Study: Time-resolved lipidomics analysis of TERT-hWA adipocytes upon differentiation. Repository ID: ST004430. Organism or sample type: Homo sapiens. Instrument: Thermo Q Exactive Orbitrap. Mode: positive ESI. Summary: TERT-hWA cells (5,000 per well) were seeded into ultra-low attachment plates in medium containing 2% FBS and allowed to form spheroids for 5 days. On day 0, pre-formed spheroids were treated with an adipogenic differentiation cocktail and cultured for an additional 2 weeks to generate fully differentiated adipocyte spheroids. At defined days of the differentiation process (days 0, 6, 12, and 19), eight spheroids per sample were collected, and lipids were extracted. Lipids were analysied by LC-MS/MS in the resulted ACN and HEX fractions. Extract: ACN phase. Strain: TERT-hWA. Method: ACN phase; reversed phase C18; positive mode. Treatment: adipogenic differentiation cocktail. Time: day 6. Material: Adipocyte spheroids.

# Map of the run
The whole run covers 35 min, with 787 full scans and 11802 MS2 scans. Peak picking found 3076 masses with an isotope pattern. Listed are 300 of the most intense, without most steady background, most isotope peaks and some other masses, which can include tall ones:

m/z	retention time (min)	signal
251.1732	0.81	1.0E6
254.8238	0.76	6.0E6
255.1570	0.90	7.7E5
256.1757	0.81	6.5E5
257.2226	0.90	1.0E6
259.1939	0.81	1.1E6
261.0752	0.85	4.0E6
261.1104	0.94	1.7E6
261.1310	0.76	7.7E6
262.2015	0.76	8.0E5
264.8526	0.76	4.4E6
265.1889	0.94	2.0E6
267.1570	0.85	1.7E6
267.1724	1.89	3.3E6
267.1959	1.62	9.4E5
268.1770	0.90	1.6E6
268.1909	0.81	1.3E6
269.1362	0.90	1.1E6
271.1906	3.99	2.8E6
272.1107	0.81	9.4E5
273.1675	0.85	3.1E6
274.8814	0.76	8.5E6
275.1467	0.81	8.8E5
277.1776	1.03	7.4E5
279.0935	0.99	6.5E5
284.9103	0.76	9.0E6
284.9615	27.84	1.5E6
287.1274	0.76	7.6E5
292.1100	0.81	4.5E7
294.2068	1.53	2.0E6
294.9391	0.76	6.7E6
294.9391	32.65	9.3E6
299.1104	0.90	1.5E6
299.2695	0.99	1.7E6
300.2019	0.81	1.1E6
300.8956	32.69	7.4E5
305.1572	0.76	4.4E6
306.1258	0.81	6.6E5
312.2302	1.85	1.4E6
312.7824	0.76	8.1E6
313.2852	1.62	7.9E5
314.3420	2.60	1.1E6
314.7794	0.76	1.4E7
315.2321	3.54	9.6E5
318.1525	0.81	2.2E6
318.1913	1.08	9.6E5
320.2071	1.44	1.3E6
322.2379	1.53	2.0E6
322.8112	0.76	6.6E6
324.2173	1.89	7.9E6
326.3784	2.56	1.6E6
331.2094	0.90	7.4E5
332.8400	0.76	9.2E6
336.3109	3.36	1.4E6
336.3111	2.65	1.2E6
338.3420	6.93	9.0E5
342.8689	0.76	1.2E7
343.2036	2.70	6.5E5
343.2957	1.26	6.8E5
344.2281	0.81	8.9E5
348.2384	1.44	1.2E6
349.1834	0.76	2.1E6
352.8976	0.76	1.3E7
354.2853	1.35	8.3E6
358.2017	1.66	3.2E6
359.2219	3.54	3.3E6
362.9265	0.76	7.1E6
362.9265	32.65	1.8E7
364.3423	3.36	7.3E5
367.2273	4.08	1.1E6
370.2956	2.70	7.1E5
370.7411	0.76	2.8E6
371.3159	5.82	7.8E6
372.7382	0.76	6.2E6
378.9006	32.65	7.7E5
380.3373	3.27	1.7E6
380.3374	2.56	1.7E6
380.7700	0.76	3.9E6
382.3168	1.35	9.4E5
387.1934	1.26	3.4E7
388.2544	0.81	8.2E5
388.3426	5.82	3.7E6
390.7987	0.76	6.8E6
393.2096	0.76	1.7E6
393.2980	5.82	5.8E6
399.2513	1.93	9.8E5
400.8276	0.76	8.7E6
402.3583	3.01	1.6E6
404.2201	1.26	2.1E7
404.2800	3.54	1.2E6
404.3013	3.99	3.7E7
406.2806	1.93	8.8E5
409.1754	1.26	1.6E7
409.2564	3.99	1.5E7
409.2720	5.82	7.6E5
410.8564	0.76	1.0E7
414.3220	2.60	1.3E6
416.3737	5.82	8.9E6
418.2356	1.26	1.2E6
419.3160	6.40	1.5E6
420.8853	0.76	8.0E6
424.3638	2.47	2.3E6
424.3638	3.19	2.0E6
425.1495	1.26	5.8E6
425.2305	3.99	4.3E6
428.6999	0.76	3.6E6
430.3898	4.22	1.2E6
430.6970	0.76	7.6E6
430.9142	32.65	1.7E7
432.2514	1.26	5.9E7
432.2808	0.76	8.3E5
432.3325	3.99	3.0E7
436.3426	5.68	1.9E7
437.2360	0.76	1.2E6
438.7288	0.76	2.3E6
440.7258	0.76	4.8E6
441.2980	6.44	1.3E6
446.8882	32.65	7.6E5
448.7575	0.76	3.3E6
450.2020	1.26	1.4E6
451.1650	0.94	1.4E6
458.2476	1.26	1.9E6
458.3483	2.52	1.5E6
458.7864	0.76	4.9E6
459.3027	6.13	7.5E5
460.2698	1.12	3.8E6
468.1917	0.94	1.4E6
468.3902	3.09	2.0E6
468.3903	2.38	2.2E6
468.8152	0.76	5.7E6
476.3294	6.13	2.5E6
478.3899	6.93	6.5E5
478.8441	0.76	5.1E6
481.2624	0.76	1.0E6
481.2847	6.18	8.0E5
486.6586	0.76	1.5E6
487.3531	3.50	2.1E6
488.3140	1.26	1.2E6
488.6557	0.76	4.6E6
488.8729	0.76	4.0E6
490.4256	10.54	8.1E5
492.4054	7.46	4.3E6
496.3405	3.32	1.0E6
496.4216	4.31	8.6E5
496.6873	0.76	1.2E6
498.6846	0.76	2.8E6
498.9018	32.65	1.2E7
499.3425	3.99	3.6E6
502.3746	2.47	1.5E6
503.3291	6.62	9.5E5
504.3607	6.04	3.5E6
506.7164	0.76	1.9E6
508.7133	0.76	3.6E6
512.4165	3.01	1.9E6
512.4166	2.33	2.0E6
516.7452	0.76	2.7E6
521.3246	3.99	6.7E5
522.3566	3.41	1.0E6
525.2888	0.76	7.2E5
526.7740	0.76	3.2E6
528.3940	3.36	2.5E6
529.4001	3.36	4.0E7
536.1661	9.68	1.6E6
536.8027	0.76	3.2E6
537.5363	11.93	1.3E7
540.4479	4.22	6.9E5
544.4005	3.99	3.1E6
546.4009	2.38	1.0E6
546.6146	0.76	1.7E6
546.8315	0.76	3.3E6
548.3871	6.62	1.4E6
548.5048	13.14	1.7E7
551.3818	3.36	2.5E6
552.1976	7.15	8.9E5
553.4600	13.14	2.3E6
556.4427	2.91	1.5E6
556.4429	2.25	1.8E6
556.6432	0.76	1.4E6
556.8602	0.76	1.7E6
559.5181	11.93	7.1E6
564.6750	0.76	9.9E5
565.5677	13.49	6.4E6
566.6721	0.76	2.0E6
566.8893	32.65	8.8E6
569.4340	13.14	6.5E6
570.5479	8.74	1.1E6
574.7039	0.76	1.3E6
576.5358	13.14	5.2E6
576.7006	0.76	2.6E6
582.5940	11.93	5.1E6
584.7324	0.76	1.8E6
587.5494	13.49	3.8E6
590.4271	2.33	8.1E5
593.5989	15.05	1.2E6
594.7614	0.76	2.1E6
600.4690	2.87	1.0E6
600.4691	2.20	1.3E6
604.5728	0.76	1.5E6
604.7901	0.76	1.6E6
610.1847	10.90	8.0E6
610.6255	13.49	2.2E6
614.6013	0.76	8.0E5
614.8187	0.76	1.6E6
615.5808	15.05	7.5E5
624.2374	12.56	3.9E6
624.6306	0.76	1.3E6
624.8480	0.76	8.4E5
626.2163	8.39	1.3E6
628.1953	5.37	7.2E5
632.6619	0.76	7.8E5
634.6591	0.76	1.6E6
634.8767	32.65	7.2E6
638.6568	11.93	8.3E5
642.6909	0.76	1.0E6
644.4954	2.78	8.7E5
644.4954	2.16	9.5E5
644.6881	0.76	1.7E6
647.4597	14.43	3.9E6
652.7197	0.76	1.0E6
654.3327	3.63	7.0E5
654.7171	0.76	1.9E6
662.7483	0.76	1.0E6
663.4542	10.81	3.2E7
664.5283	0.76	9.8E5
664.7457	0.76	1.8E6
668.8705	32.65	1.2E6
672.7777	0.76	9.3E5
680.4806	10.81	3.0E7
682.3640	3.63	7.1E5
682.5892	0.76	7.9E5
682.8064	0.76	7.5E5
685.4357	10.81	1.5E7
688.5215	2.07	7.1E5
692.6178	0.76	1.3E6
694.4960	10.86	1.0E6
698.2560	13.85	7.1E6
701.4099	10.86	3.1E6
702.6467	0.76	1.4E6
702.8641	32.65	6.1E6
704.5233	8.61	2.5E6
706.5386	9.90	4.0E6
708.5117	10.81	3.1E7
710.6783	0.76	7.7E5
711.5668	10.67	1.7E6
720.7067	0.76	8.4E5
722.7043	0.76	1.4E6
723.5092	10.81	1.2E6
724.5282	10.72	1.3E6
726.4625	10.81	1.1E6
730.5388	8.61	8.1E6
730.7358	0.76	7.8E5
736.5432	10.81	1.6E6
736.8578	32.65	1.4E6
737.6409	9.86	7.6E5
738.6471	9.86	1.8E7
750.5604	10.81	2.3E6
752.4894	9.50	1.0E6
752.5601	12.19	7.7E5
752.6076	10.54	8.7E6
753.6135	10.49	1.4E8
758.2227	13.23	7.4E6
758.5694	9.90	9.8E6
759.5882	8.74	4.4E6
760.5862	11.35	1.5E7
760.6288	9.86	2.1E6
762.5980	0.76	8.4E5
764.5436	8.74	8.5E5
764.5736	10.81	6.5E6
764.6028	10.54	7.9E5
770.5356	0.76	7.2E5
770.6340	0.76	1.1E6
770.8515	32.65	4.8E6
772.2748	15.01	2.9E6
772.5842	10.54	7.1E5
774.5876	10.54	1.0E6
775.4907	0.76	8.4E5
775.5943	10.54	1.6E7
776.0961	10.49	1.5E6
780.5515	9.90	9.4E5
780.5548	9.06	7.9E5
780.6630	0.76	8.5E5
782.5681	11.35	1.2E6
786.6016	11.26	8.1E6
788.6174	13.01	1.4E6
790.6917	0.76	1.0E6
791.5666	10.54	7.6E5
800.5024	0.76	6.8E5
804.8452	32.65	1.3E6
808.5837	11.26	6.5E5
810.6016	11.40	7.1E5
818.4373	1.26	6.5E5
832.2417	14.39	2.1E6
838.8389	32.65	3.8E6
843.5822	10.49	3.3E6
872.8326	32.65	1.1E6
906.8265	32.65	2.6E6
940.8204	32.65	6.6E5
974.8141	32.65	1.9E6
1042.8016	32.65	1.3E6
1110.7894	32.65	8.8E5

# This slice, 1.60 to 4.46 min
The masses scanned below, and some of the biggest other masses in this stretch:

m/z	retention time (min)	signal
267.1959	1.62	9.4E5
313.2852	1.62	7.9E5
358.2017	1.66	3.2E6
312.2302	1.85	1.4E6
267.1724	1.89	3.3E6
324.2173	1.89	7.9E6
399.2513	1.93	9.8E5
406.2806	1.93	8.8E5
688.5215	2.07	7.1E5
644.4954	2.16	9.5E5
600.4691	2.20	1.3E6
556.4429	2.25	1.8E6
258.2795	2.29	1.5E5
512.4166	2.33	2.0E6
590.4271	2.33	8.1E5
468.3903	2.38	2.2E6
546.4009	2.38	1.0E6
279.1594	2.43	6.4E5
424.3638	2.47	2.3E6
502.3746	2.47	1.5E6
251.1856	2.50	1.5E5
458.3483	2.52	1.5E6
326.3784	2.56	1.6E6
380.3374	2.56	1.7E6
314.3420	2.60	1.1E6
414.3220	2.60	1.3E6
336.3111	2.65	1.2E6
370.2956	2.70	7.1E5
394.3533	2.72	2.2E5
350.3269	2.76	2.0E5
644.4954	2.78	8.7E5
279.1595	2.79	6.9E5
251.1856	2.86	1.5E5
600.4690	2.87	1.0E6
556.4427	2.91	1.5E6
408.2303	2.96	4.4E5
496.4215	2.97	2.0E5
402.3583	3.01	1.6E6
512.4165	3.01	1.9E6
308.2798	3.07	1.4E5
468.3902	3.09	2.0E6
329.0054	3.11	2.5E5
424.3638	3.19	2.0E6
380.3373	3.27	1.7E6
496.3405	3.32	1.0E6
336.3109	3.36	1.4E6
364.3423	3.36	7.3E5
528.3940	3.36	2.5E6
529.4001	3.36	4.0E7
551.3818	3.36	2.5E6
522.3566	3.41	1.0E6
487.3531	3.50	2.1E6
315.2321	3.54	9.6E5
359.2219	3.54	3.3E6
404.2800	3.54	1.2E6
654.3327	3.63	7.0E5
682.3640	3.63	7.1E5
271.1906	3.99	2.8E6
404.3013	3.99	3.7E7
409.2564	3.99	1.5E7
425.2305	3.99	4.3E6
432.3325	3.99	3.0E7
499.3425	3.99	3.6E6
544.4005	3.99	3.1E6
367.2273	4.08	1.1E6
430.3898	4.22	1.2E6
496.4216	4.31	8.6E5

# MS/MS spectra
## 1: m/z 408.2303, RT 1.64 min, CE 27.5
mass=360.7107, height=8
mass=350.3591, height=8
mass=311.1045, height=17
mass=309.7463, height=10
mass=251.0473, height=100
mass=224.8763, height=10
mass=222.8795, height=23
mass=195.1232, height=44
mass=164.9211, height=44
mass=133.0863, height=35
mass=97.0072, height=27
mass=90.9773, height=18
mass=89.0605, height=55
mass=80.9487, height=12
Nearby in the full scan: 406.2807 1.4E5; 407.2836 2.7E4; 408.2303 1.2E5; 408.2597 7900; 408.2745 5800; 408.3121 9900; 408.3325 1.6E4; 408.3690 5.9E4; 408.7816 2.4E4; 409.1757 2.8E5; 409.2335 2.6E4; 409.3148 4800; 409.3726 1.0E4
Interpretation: Fragments with one fitting formula: 133.0863 C6H13O3+. No confident formula. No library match.

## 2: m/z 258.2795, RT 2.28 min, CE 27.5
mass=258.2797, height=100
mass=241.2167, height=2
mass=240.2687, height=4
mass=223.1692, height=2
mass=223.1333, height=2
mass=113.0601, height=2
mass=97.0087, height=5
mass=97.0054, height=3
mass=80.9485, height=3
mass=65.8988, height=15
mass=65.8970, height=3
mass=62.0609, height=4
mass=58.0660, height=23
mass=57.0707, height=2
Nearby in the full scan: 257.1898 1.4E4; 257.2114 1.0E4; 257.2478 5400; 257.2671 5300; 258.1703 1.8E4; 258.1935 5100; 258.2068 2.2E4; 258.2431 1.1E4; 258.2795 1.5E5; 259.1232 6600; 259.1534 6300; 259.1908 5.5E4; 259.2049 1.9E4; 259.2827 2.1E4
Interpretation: The ion is C16H36NO+.

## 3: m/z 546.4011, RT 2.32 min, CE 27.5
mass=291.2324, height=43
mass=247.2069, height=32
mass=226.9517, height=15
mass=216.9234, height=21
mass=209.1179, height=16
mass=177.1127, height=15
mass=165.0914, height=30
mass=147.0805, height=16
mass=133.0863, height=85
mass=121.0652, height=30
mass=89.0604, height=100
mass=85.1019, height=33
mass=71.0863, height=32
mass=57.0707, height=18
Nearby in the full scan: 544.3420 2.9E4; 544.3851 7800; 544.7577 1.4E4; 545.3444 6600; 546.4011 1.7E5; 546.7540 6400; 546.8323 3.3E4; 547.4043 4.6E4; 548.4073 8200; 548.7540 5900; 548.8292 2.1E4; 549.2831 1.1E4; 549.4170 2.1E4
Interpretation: Likely formula C29H52O8 ([M+NH4]+, ion C29H56NO8+). Likely class: Phenol ethers.
Peaks:
57.0707 = C4H9+
71.0863 = C5H11+
85.1019 = C6H13+
121.0652 = C8H9O+
147.0805 = C10H11O+
165.0914 = C10H13O2+
209.1179 = C12H17O3+
247.2069 = C17H27O+
291.2324 = C19H31O2+
Chance of each structure for C29H52O8 [M+NH4]+:
CCCCCCCCCc1ccc(OCCOCCOCCOCCOCCOCCOCCO)cc1, p=0.49
CCCCCCC(C)(C)c1ccc(OCCOCCOCCOCCOCCOCCOCCO)cc1, p=0.06
CCC(C)CCC(CC)c1ccc(OCCOCCOCCOCCOCCOCCOCCO)cc1, p=0.05
CC(C)CCCCCCc1ccc(OCCOCCOCCOCCOCCOCCOCCO)cc1, p=0.03
none of these, p=0.37

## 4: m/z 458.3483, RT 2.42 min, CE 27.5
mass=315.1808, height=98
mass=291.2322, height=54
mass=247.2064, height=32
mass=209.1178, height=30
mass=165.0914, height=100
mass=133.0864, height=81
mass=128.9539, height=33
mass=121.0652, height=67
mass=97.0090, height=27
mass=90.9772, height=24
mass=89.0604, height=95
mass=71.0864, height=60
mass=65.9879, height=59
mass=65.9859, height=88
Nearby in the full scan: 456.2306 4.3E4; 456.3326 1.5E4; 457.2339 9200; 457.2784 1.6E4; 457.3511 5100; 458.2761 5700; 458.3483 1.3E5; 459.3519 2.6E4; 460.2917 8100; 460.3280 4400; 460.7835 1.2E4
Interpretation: Likely formula C25H44O6 ([M+NH4]+, ion C25H48NO6+).
Peaks:
71.0864 = C5H11+
121.0652 = C8H9O+
165.0914 = C10H13O2+
209.1178 = C12H17O3+
247.2064 = C17H27O+
315.1808 = C16H27O6+
Chance of each structure for C25H44O6 [M+NH4]+:
CCCCCCC(C)(C)c1ccc(OCCOCCOCCOCCOCCO)cc1, p=0.11
CCCCCCCCCc1ccc(OCCOCCOCCOCCOCCO)cc1, p=0.08
none of these, p=0.81

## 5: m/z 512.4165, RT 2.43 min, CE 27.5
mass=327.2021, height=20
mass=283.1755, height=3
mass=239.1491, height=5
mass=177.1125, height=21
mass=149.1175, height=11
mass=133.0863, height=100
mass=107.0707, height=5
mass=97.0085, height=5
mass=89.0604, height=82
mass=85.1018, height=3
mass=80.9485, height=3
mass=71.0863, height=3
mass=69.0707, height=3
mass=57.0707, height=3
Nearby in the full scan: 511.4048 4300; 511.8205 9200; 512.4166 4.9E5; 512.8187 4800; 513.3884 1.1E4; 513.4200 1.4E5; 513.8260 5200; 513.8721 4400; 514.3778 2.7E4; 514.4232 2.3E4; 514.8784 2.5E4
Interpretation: Likely formula C26H54O8 ([M+NH4]+, ion C26H58NO8+). Likely class: Organooxygen compounds.
Peaks:
89.0604 = C4H9O2+
107.0707 = C4H11O3+
133.0863 = C6H13O3+
149.1175 = C7H17O3+
177.1125 = C8H17O4+
239.1491 = C10H23O6+
327.2021 = C14H31O8+
Chance of each structure for C26H54O8 [M+NH4]+:
Dodecylheptaglycol, CCCCCCCCCCCCOCCOCCOCCOCCOCCOCCOCCO, p=0.32
CCCCCCCCCCC(C)OCCOCCOCCOCCOCCOCCOCCO (in silico), p=0.04
none of these, p=0.64

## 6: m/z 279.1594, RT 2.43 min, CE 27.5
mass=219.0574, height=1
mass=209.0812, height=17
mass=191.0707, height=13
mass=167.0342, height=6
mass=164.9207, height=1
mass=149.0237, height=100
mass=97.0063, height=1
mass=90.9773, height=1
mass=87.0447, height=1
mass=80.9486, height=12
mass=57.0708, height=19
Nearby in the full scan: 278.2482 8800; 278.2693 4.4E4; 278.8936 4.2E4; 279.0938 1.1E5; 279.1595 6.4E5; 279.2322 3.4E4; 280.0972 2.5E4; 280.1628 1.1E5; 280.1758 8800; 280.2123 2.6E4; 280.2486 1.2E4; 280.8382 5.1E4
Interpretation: Likely formula C16H22O4 ([M+H]+, ion C16H23O4+). Likely class: Benzene and substituted derivatives.
Peaks:
57.0708 = C4H9+
149.0237 = C8H5O3+
167.0342 = C8H7O4+
191.0707 = C11H11O3+
209.0812 = C11H13O4+
Chance of each structure for C16H22O4 [M+H]+:
2-O-pentan-2-yl 1-O-propyl benzene-1,2-dicarboxylate, CCCOC(=O)c1ccccc1C(=O)OC(C)CCC, p=0.06
Dibutyl phthalate, CCCCOC(=O)c1ccccc1C(=O)OCCCC, p=0.04
Diisobutyl phthalate, CC(C)COC(=O)c1ccccc1C(=O)OCC(C)C, p=0.03
none of these, p=0.87

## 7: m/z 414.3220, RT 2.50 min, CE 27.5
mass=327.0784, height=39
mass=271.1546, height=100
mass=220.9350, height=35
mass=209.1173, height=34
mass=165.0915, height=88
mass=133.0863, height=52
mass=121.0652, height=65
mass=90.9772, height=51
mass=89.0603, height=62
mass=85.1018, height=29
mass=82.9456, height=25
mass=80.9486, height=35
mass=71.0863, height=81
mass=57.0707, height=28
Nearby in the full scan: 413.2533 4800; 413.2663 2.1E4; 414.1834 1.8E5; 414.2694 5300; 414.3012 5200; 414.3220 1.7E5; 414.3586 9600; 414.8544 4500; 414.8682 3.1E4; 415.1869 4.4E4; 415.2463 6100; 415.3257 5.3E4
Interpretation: Likely formula C23H40O5 ([M+NH4]+, ion C23H44NO5+).
Peaks:
57.0707 = C4H9+
71.0863 = C5H11+
85.1018 = C6H13+
121.0652 = C8H9O+
165.0915 = C10H13O2+
209.1173 = C12H17O3+
271.1546 = C14H23O5+

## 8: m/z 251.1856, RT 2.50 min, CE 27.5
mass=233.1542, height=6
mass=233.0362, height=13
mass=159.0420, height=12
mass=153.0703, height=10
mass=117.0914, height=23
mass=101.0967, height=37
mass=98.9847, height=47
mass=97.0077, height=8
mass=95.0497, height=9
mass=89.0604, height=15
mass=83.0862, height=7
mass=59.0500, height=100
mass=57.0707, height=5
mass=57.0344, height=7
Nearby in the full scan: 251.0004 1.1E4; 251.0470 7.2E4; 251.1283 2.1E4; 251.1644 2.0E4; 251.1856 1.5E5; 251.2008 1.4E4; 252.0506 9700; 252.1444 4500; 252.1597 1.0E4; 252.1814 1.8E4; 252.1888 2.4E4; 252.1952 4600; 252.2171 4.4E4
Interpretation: Likely formula C12H26O5 ([M+H]+, ion C12H27O5+). Likely class: Organooxygen compounds.
Peaks:
57.0344 = C3H5O+
57.0707 = C4H9+
59.0500 = C3H7O+
83.0862 = C6H11+
89.0604 = C4H9O2+
95.0497 = C6H7O+
101.0967 = C6H13O+
117.0914 = C6H13O2+
Chance of each structure for C12H26O5 [M+H]+:
Tetrapropylene glycol, CC(O)COC(C)COC(C)COC(C)CO, p=0.31
1-[2-[2-(2-hydroxypropoxy)propoxy]propoxy]propan-2-ol, CC(O)COCC(C)OCC(C)OCC(C)O, p=0.06
3-[3-[3-(3-hydroxypropoxy)propoxy]propoxy]propan-1-ol, OCCCOCCCOCCCOCCCO, p=0.05
CC(O)COC(C)COCC(C)OCC(C)O, p=0.03
none of these, p=0.55

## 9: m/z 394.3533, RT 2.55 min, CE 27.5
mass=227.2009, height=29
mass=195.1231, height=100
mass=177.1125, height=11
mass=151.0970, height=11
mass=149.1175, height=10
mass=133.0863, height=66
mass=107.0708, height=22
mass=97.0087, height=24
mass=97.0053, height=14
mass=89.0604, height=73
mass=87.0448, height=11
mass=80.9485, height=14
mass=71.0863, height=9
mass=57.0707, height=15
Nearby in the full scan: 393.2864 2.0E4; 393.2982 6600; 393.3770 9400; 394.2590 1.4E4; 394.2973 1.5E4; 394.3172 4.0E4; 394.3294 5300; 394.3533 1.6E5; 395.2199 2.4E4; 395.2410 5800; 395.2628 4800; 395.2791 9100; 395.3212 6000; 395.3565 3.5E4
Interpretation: Likely formula C21H44O5 ([M+NH4]+, ion C21H48NO5+). Likely class: Organooxygen compounds.
Peaks:
57.0707 = C4H9+
71.0863 = C5H11+
87.0448 = C4H7O2+
107.0708 = C4H11O3+
149.1175 = C7H17O3+
151.0970 = C6H15O4+
195.1231 = C8H19O5+
Chance of each structure for C21H44O5 [M+NH4]+:
2-[2-[2-(2-tridecoxyethoxy)ethoxy]ethoxy]ethanol, CCCCCCCCCCCCCOCCOCCOCCOCCO, p=0.13
2-[2-[2-(2-tridecan-7-yloxyethoxy)ethoxy]ethoxy]ethanol, CCCCCCC(CCCCCC)OCCOCCOCCOCCO, p=0.06
CCCCCCCCCCCC(C)OCCOCCOCCOCCO (in silico), p=0.04
none of these, p=0.77

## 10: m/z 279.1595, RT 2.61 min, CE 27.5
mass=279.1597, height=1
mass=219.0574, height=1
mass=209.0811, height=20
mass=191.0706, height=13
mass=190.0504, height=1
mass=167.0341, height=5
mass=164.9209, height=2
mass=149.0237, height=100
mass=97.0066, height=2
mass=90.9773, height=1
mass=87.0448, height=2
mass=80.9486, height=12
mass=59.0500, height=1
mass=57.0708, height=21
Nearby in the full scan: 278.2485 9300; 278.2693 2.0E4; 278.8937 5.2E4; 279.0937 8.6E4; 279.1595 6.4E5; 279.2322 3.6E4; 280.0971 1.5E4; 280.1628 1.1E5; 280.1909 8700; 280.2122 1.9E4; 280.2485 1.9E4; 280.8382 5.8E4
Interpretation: Likely formula C16H22O4 ([M+H]+, ion C16H23O4+). Likely class: Benzene and substituted derivatives.
Peaks:
57.0708 = C4H9+
149.0237 = C8H5O3+
167.0341 = C8H7O4+
191.0706 = C11H11O3+
209.0811 = C11H13O4+
279.1597 = C16H23O4+ precursor
Chance of each structure for C16H22O4 [M+H]+:
2-O-pentan-2-yl 1-O-propyl benzene-1,2-dicarboxylate, CCCOC(=O)c1ccccc1C(=O)OC(C)CCC, p=0.06
Dibutyl phthalate, CCCCOC(=O)c1ccccc1C(=O)OCCCC, p=0.04
Diisobutyl phthalate, CC(C)COC(=O)c1ccccc1C(=O)OCC(C)C, p=0.03
none of these, p=0.87

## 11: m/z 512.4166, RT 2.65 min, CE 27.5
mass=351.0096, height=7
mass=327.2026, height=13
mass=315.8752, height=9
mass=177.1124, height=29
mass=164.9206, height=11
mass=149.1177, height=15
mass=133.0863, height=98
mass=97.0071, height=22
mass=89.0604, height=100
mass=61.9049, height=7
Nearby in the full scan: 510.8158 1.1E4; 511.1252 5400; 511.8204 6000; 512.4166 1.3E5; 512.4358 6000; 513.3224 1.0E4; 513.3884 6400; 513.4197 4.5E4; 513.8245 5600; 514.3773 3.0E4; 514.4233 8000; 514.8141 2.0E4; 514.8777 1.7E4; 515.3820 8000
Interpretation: Likely formula C26H54O8 ([M+NH4]+, ion C26H58NO8+). Likely class: Organooxygen compounds.
Peaks:
89.0604 = C4H9O2+
133.0863 = C6H13O3+
149.1177 = C7H17O3+
177.1124 = C8H17O4+
327.2026 = C14H31O8+
Chance of each structure for C26H54O8 [M+NH4]+:
Dodecylheptaglycol, CCCCCCCCCCCCOCCOCCOCCOCCOCCOCCOCCO, p=0.32
CCCCCCCCCCC(C)OCCOCCOCCOCCOCCOCCOCCO (in silico), p=0.04
none of these, p=0.64

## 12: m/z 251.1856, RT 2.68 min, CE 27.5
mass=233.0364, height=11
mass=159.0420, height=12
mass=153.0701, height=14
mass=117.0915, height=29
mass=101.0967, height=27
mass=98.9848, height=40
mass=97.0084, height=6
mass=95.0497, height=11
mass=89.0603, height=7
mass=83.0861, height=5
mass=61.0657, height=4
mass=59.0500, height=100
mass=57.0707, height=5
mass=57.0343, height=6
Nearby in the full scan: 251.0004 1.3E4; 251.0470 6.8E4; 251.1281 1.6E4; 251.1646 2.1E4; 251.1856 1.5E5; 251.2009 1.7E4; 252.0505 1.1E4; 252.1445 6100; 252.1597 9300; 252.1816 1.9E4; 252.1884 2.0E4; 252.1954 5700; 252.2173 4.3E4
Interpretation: Likely formula C12H26O5 ([M+H]+, ion C12H27O5+). Likely class: Organooxygen compounds.
Peaks:
57.0343 = C3H5O+
57.0707 = C4H9+
59.0500 = C3H7O+
61.0657 = C3H9O+
83.0861 = C6H11+
89.0603 = C4H9O2+
95.0497 = C6H7O+
101.0967 = C6H13O+
117.0915 = C6H13O2+
Chance of each structure for C12H26O5 [M+H]+:
Tetrapropylene glycol, CC(O)COC(C)COC(C)COC(C)CO, p=0.31
1-[2-[2-(2-hydroxypropoxy)propoxy]propoxy]propan-2-ol, CC(O)COCC(C)OCC(C)OCC(C)O, p=0.06
3-[3-[3-(3-hydroxypropoxy)propoxy]propoxy]propan-1-ol, OCCCOCCCOCCCOCCCO, p=0.05
CC(O)COC(C)COCC(C)OCC(C)O, p=0.03
none of these, p=0.55

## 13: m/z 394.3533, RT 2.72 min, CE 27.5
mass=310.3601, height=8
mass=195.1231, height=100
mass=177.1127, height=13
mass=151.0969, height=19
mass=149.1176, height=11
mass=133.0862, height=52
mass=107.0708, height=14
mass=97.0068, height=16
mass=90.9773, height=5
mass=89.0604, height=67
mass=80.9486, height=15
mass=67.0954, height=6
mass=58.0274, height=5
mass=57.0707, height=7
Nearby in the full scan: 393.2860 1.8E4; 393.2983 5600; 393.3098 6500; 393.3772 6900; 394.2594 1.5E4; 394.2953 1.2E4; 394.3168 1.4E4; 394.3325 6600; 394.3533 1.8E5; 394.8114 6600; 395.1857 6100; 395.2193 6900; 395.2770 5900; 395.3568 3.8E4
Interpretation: Likely formula C21H44O5 ([M+NH4]+, ion C21H48NO5+). Likely class: Organooxygen compounds.
Peaks:
57.0707 = C4H9+
107.0708 = C4H11O3+
149.1176 = C7H17O3+
151.0969 = C6H15O4+
195.1231 = C8H19O5+
Chance of each structure for C21H44O5 [M+NH4]+:
2-[2-[2-(2-tridecoxyethoxy)ethoxy]ethoxy]ethanol, CCCCCCCCCCCCCOCCOCCOCCOCCO, p=0.13
2-[2-[2-(2-tridecan-7-yloxyethoxy)ethoxy]ethoxy]ethanol, CCCCCCC(CCCCCC)OCCOCCOCCOCCO, p=0.06
CCCCCCCCCCCC(C)OCCOCCOCCOCCO (in silico), p=0.04
none of these, p=0.77

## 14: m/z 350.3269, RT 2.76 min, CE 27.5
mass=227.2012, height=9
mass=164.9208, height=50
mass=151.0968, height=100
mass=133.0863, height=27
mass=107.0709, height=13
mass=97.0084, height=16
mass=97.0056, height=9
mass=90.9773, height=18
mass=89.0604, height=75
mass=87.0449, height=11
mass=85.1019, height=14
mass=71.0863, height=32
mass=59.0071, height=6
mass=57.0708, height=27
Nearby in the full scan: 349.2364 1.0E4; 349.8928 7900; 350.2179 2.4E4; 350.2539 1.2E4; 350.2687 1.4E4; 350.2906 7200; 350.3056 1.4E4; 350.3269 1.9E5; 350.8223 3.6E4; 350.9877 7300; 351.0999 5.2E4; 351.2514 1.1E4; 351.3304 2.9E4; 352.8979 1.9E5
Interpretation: Likely formula C19H40O4 ([M+NH4]+, ion C19H44NO4+). Likely class: Organooxygen compounds.
Peaks:
57.0708 = C4H9+
71.0863 = C5H11+
85.1019 = C6H13+
87.0449 = C4H7O2+
107.0709 = C4H11O3+
151.0968 = C6H15O4+
Chance of each structure for C19H40O4 [M+NH4]+:
2-[2-(2-tridecoxyethoxy)ethoxy]ethanol, CCCCCCCCCCCCCOCCOCCOCCO, p=0.49
2-[2-(2-tridecan-2-yloxyethoxy)ethoxy]ethanol, CCCCCCCCCCCC(C)OCCOCCOCCO, p=0.05
none of these, p=0.46

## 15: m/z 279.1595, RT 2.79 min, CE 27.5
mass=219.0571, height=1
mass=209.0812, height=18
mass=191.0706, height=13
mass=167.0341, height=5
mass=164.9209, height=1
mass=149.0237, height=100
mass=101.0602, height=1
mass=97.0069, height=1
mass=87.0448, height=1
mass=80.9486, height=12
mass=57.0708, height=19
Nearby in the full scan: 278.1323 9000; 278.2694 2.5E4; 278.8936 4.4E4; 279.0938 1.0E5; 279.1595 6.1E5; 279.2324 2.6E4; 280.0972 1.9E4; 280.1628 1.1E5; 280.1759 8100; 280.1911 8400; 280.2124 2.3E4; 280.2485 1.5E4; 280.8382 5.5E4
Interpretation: Likely formula C16H22O4 ([M+H]+, ion C16H23O4+). Likely class: Benzene and substituted derivatives.
Peaks:
57.0708 = C4H9+
149.0237 = C8H5O3+
167.0341 = C8H7O4+
191.0706 = C11H11O3+
209.0812 = C11H13O4+
Chance of each structure for C16H22O4 [M+H]+:
2-O-pentan-2-yl 1-O-propyl benzene-1,2-dicarboxylate, CCCOC(=O)c1ccccc1C(=O)OC(C)CCC, p=0.06
Dibutyl phthalate, CCCCOC(=O)c1ccccc1C(=O)OCCCC, p=0.04
Diisobutyl phthalate, CC(C)COC(=O)c1ccccc1C(=O)OCC(C)C, p=0.03
none of these, p=0.87

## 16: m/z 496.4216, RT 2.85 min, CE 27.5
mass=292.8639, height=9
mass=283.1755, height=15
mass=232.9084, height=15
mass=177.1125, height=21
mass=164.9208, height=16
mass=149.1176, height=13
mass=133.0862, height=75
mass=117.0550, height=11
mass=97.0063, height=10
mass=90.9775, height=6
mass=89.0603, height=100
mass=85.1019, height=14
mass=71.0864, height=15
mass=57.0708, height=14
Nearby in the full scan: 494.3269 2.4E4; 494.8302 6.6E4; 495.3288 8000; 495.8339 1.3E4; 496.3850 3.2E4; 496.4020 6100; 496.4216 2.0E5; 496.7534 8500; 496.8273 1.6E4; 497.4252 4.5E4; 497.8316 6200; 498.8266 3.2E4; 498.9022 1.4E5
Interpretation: Likely formula C26H54O7 ([M+NH4]+, ion C26H58NO7+).
Peaks:
57.0708 = C4H9+
71.0864 = C5H11+
85.1019 = C6H13+
117.0550 = C5H9O3+
149.1176 = C7H17O3+
283.1755 = C12H27O7+

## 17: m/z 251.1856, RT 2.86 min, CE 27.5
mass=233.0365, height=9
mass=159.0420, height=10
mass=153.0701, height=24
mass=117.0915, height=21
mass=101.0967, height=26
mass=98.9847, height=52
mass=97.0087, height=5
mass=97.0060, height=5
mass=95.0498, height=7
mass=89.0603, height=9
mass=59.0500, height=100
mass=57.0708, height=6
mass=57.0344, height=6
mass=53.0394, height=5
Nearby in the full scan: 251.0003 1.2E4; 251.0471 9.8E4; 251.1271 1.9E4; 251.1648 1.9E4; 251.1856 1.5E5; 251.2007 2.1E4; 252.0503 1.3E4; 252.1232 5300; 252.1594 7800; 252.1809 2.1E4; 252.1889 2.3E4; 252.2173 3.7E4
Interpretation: Likely formula C12H26O5 ([M+H]+, ion C12H27O5+). Likely class: Organooxygen compounds.
Peaks:
53.0394 = C4H5+
57.0344 = C3H5O+
57.0708 = C4H9+
59.0500 = C3H7O+
89.0603 = C4H9O2+
95.0498 = C6H7O+
101.0967 = C6H13O+
117.0915 = C6H13O2+
Chance of each structure for C12H26O5 [M+H]+:
Tetrapropylene glycol, CC(O)COC(C)COC(C)COC(C)CO, p=0.31
1-[2-[2-(2-hydroxypropoxy)propoxy]propoxy]propan-2-ol, CC(O)COCC(C)OCC(C)OCC(C)O, p=0.06
3-[3-[3-(3-hydroxypropoxy)propoxy]propoxy]propan-1-ol, OCCCOCCCOCCCOCCCO, p=0.05
CC(O)COC(C)COCC(C)OCC(C)O, p=0.03
none of these, p=0.55

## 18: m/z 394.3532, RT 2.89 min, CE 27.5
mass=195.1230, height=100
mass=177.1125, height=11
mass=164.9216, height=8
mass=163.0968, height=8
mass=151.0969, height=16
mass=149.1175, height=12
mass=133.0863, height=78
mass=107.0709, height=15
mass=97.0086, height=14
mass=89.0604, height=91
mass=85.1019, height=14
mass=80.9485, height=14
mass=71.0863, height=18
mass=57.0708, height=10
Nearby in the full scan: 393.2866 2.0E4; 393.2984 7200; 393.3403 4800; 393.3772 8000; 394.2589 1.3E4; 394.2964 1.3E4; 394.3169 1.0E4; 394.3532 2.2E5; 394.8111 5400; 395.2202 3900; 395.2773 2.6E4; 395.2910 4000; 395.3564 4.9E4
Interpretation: Likely formula C21H44O5 ([M+NH4]+, ion C21H48NO5+). Likely class: Organooxygen compounds.
Peaks:
57.0708 = C4H9+
71.0863 = C5H11+
85.1019 = C6H13+
107.0709 = C4H11O3+
149.1175 = C7H17O3+
151.0969 = C6H15O4+
163.0968 = C7H15O4+
195.1230 = C8H19O5+

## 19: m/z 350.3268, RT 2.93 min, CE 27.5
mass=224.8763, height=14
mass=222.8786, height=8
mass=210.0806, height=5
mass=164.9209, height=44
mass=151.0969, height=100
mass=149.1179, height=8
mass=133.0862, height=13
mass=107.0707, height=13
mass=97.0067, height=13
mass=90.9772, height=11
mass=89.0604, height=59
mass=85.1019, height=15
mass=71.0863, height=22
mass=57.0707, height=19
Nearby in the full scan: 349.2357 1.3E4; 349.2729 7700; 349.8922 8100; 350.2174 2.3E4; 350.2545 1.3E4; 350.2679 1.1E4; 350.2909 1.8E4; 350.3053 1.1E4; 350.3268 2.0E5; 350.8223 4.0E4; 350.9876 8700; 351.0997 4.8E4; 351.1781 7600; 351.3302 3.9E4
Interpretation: Likely formula C19H40O4 ([M+NH4]+, ion C19H44NO4+). Likely class: Organooxygen compounds.
Peaks:
57.0707 = C4H9+
71.0863 = C5H11+
85.1019 = C6H13+
107.0707 = C4H11O3+
149.1179 = C7H17O3+
151.0969 = C6H15O4+
Chance of each structure for C19H40O4 [M+NH4]+:
2-[2-(2-tridecoxyethoxy)ethoxy]ethanol, CCCCCCCCCCCCCOCCOCCOCCO, p=0.49
2-[2-(2-tridecan-2-yloxyethoxy)ethoxy]ethanol, CCCCCCCCCCCC(C)OCCOCCOCCO, p=0.05
none of these, p=0.46

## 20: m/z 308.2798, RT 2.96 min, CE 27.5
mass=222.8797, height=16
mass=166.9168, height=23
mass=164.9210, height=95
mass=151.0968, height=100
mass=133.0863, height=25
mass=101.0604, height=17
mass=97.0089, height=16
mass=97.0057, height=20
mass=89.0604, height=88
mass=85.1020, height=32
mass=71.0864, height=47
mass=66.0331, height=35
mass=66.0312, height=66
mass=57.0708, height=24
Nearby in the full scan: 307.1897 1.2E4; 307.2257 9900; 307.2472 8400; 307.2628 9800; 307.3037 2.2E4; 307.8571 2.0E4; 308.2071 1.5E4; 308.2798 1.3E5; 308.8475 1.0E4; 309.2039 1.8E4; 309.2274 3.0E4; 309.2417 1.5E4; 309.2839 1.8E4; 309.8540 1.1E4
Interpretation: The ion is C16H38NO4+. Likely class: Organooxygen compounds.
Peaks:
57.0708 = C4H9+
71.0864 = C5H11+
85.1020 = C6H13+
101.0604 = C5H9O2+
151.0968 = C6H15O4+

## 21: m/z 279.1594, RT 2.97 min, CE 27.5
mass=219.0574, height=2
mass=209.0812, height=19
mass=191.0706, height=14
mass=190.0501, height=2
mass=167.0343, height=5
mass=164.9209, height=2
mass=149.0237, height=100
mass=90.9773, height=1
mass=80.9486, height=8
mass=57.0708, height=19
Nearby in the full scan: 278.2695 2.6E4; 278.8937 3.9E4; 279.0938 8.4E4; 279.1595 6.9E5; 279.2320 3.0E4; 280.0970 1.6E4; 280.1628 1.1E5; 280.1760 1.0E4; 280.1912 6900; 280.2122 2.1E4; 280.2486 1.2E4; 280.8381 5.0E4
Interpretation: Likely formula C16H22O4 ([M+H]+, ion C16H23O4+). Likely class: Benzene and substituted derivatives.
Peaks:
57.0708 = C4H9+
149.0237 = C8H5O3+
167.0343 = C8H7O4+
191.0706 = C11H11O3+
209.0812 = C11H13O4+
Chance of each structure for C16H22O4 [M+H]+:
2-O-pentan-2-yl 1-O-propyl benzene-1,2-dicarboxylate, CCCOC(=O)c1ccccc1C(=O)OC(C)CCC, p=0.06
Dibutyl phthalate, CCCCOC(=O)c1ccccc1C(=O)OCCCC, p=0.04
Diisobutyl phthalate, CC(C)COC(=O)c1ccccc1C(=O)OCC(C)C, p=0.03
none of these, p=0.87

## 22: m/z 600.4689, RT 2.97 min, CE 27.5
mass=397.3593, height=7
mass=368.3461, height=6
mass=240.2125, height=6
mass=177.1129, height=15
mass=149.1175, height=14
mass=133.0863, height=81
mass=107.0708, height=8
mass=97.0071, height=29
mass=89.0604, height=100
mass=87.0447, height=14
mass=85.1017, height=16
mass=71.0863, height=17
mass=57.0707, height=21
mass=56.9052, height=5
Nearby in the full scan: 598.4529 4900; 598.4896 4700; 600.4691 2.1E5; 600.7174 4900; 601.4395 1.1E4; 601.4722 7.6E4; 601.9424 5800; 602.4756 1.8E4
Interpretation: Tentative: Polidocanol (C30H62O10, [M+NH4]+), CCCCCCCCCCCCOCCOCCOCCOCCOCCOCCOCCOCCOCCO, or a close isomer. Branching and double-bond position are not determined by this spectrum. (Organic oxygen compounds / Organooxygen compounds).
Peaks:
57.0707 = C4H9+
71.0863 = C5H11+
85.1017 = C6H13+
89.0604 = C4H9O2+
133.0863 = C6H13O3+
177.1129 = C8H17O4+

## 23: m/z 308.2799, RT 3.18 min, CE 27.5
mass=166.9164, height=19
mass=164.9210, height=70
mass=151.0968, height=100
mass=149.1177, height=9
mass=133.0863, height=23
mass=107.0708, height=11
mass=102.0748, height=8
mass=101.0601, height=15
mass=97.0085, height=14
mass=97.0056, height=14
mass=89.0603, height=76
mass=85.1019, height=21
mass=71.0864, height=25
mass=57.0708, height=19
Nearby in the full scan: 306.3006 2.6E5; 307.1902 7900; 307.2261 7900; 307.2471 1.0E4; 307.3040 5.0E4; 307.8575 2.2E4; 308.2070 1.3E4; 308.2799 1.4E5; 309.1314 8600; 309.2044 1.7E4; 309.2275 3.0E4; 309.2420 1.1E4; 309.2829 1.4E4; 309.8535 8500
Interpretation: Likely formula C16H34O4 ([M+NH4]+, ion C16H38NO4+). Likely class: Organooxygen compounds.
Peaks:
57.0708 = C4H9+
71.0864 = C5H11+
85.1019 = C6H13+
101.0601 = C5H9O2+
107.0708 = C4H11O3+
149.1177 = C7H17O3+
151.0968 = C6H15O4+
Chance of each structure for C16H34O4 [M+NH4]+:
2-[2-(2-decoxyethoxy)ethoxy]ethanol, CCCCCCCCCCOCCOCCOCCO, p=0.22
2-[2-(2-decan-2-yloxyethoxy)ethoxy]ethanol, CCCCCCCCC(C)OCCOCCOCCO, p=0.16
2-[2-[2-(3-methylnonoxy)ethoxy]ethoxy]ethanol, CCCCCCC(C)CCOCCOCCOCCO, p=0.03
2-[2-(2-decan-3-yloxyethoxy)ethoxy]ethanol, CCCCCCCC(CC)OCCOCCOCCO, p=0.03
none of these, p=0.56

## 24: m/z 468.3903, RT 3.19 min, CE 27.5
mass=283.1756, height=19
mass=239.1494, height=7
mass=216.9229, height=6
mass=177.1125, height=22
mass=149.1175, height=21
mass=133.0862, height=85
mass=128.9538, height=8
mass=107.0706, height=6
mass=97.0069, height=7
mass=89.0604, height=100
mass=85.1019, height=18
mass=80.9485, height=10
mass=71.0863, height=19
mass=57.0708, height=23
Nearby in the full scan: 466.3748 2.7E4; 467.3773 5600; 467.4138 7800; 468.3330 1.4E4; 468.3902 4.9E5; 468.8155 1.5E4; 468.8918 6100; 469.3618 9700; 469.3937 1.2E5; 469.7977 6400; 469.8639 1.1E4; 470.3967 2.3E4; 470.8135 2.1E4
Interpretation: [M+NH4]+ of C24H50O7; a weak lead is Hexaethylene glycol monododecyl ether, CCCCCCCCCCCCOCCOCCOCCOCCOCCOCCO or something close to it. Likely class: Organooxygen compounds.
Peaks:
57.0708 = C4H9+
71.0863 = C5H11+
85.1019 = C6H13+
107.0706 = C4H11O3+
149.1175 = C7H17O3+
239.1494 = C10H23O6+
283.1756 = C12H27O7+
Chance of each structure for C24H50O7 [M+NH4]+:
Hexaethylene glycol monododecyl ether, CCCCCCCCCCCCOCCOCCOCCOCCOCCOCCO, p=0.41
CCCCCCCCCCC(C)OCCOCCOCCOCCOCCOCCO (in silico), p=0.03
none of these, p=0.56

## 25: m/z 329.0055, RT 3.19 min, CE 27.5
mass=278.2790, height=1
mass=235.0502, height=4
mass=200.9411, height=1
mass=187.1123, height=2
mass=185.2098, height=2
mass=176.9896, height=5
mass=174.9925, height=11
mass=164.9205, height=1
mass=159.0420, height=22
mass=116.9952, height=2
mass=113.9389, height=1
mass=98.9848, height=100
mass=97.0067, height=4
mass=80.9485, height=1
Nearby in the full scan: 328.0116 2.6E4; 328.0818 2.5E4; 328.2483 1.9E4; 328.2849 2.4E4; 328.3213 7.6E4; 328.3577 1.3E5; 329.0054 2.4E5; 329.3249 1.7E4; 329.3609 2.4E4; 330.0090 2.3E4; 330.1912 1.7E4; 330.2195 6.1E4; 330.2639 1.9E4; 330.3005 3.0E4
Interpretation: Tentative composition C9H19Cl3O4P+. The selected precursor is its M+2 isotope peak.

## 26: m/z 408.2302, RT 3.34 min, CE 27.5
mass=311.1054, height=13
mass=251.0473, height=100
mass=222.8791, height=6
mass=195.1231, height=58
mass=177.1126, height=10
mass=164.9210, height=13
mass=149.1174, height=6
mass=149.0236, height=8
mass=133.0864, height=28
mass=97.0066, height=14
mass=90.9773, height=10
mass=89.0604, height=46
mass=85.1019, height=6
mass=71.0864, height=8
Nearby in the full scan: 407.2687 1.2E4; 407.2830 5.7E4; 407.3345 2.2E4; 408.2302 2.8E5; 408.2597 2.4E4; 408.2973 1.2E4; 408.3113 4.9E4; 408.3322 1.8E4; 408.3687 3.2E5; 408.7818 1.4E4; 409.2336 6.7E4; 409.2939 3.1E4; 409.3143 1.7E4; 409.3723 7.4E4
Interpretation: Fragments with one fitting formula: 149.1174 C7H17O3+, 133.0864 C6H13O3+, 89.0604 C4H9O2+. No confident formula. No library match. The spectrum may be mixed.

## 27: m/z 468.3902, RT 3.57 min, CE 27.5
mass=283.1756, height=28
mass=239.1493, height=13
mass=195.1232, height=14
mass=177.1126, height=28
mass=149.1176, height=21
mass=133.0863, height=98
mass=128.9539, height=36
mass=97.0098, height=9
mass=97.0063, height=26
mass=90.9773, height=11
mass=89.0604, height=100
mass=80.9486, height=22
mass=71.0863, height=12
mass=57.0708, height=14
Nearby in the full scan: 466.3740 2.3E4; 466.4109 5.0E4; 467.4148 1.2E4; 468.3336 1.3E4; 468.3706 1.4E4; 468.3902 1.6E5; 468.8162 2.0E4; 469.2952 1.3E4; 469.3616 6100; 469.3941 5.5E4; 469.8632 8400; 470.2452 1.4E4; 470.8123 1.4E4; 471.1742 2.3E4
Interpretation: Likely formula C24H50O7 ([M+NH4]+, ion C24H54NO7+). Likely class: Organooxygen compounds.
Peaks:
57.0708 = C4H9+
71.0863 = C5H11+
149.1176 = C7H17O3+
195.1232 = C8H19O5+
239.1493 = C10H23O6+
283.1756 = C12H27O7+
Chance of each structure for C24H50O7 [M+NH4]+:
Hexaethylene glycol monododecyl ether, CCCCCCCCCCCCOCCOCCOCCOCCOCCOCCO, p=0.19
none of these, p=0.81

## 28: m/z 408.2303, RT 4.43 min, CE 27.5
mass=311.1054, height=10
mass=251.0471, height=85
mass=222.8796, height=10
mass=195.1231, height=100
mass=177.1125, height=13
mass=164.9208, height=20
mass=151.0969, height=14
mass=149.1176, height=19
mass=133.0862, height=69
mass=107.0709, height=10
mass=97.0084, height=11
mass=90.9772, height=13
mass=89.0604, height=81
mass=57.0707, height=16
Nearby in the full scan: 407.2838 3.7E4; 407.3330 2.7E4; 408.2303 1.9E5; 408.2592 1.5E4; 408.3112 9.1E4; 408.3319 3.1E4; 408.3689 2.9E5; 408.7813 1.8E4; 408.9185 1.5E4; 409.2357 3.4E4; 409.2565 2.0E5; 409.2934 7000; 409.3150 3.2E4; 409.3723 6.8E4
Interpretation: Fragments with one fitting formula: 151.0969 C6H15O4+, 149.1176 C7H17O3+, 133.0862 C6H13O3+, 107.0709 C4H11O3+, 89.0604 C4H9O2+. No confident formula. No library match. The spectrum may be mixed.

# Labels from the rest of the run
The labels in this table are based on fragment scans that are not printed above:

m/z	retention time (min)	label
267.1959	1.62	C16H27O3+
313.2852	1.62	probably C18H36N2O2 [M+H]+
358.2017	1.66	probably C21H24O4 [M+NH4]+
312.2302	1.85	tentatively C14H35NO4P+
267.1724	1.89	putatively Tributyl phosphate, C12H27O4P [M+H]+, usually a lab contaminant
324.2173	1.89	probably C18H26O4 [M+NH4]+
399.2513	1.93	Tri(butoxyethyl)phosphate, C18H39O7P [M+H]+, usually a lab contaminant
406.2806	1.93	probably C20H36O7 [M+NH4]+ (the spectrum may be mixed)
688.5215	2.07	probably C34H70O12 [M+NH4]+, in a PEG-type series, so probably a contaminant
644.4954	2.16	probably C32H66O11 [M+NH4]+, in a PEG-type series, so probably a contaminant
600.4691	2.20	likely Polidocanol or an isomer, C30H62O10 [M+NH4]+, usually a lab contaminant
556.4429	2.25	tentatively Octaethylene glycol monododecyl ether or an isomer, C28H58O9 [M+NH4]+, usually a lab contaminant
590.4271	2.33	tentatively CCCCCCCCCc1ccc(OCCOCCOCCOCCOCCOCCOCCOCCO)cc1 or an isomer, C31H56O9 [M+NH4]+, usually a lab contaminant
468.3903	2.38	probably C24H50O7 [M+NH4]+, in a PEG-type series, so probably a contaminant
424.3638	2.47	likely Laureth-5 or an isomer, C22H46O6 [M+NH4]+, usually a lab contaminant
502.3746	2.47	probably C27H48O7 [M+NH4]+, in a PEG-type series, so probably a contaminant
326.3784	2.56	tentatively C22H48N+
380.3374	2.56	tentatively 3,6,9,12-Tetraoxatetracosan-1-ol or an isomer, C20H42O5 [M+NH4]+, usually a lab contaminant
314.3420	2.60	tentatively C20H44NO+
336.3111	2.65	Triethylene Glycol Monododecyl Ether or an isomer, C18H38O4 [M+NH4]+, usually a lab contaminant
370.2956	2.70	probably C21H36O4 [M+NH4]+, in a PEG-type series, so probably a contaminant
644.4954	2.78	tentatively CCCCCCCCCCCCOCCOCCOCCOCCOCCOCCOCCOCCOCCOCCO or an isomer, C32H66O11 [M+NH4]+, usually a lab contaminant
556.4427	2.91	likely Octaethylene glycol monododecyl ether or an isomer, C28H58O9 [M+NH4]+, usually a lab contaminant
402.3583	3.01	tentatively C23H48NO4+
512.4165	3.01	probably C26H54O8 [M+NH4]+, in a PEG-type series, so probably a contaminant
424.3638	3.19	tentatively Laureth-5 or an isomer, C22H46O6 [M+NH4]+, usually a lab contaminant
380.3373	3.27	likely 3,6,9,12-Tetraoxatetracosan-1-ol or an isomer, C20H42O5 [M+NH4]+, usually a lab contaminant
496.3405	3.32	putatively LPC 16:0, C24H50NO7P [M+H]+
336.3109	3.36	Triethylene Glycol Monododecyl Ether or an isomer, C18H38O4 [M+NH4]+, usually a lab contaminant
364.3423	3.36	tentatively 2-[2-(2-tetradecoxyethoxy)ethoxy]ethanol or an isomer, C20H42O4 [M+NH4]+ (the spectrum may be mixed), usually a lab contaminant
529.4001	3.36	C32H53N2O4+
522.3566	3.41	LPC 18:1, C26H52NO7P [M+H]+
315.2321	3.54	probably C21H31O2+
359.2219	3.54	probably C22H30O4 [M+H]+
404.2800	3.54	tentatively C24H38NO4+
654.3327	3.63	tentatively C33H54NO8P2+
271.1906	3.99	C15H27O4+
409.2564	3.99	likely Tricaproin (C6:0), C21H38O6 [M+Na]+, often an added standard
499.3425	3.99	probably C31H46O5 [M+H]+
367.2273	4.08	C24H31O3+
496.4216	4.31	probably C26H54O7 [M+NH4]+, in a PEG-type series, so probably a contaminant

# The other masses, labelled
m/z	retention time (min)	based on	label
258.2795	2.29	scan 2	probably C16H36NO+
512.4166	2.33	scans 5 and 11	probably C26H54O8 [M+NH4]+, in a PEG-type series, so probably a contaminant
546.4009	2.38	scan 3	probably C29H52O8 [M+NH4]+, in a PEG-type series, so probably a contaminant
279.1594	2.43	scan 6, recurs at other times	probably C16H22O4 [M+H]+ (perhaps background, or a peak's tail)
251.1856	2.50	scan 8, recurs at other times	probably C12H26O5 [M+H]+ (perhaps background, or a peak's tail)
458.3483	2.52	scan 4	probably C25H44O6 [M+NH4]+, in a PEG-type series, so probably a contaminant
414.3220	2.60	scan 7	probably C23H40O5 [M+NH4]+, in a PEG-type series, so probably a contaminant
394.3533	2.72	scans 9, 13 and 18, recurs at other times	probably C21H44O5 [M+NH4]+ (perhaps background, or a peak's tail)
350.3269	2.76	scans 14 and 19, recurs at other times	probably C19H40O4 [M+NH4]+ (perhaps background, or a peak's tail)
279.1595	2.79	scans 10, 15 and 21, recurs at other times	probably C16H22O4 [M+H]+ (perhaps background, or a peak's tail)
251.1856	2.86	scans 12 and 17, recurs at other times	probably C12H26O5 [M+H]+ (perhaps background, or a peak's tail)
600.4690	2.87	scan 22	tentatively Polidocanol or an isomer, C30H62O10 [M+NH4]+, usually a lab contaminant
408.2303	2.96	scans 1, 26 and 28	unassigned
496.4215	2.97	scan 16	probably C26H54O7 [M+NH4]+
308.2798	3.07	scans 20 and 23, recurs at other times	probably C16H34O4 [M+NH4]+ (perhaps background, or a peak's tail)
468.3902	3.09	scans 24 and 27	tentatively Hexaethylene glycol monododecyl ether or an isomer, C24H50O7 [M+NH4]+, usually a lab contaminant
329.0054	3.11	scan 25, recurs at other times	perhaps an isotope peak of C9H19Cl3O4P+ (perhaps background, or a peak's tail)
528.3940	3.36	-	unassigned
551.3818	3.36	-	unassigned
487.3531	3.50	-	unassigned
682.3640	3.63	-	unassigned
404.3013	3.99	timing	probably [M+NH4]+ of the molecule that gives 409.2564 (likely Tricaproin (C6:0)), often an added standard
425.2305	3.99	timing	probably [M+K]+ of the molecule that gives 409.2564 (likely Tricaproin (C6:0)), often an added standard
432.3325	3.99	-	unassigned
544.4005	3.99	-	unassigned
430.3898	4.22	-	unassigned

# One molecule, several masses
- At 3.99 min, 3 masses probably come from one molecule, likely Tricaproin (C6:0) (C21H38O6), often an added standard: 409.2564 [M+Na]+, 404.3013 [M+NH4]+ and 425.2305 [M+K]+.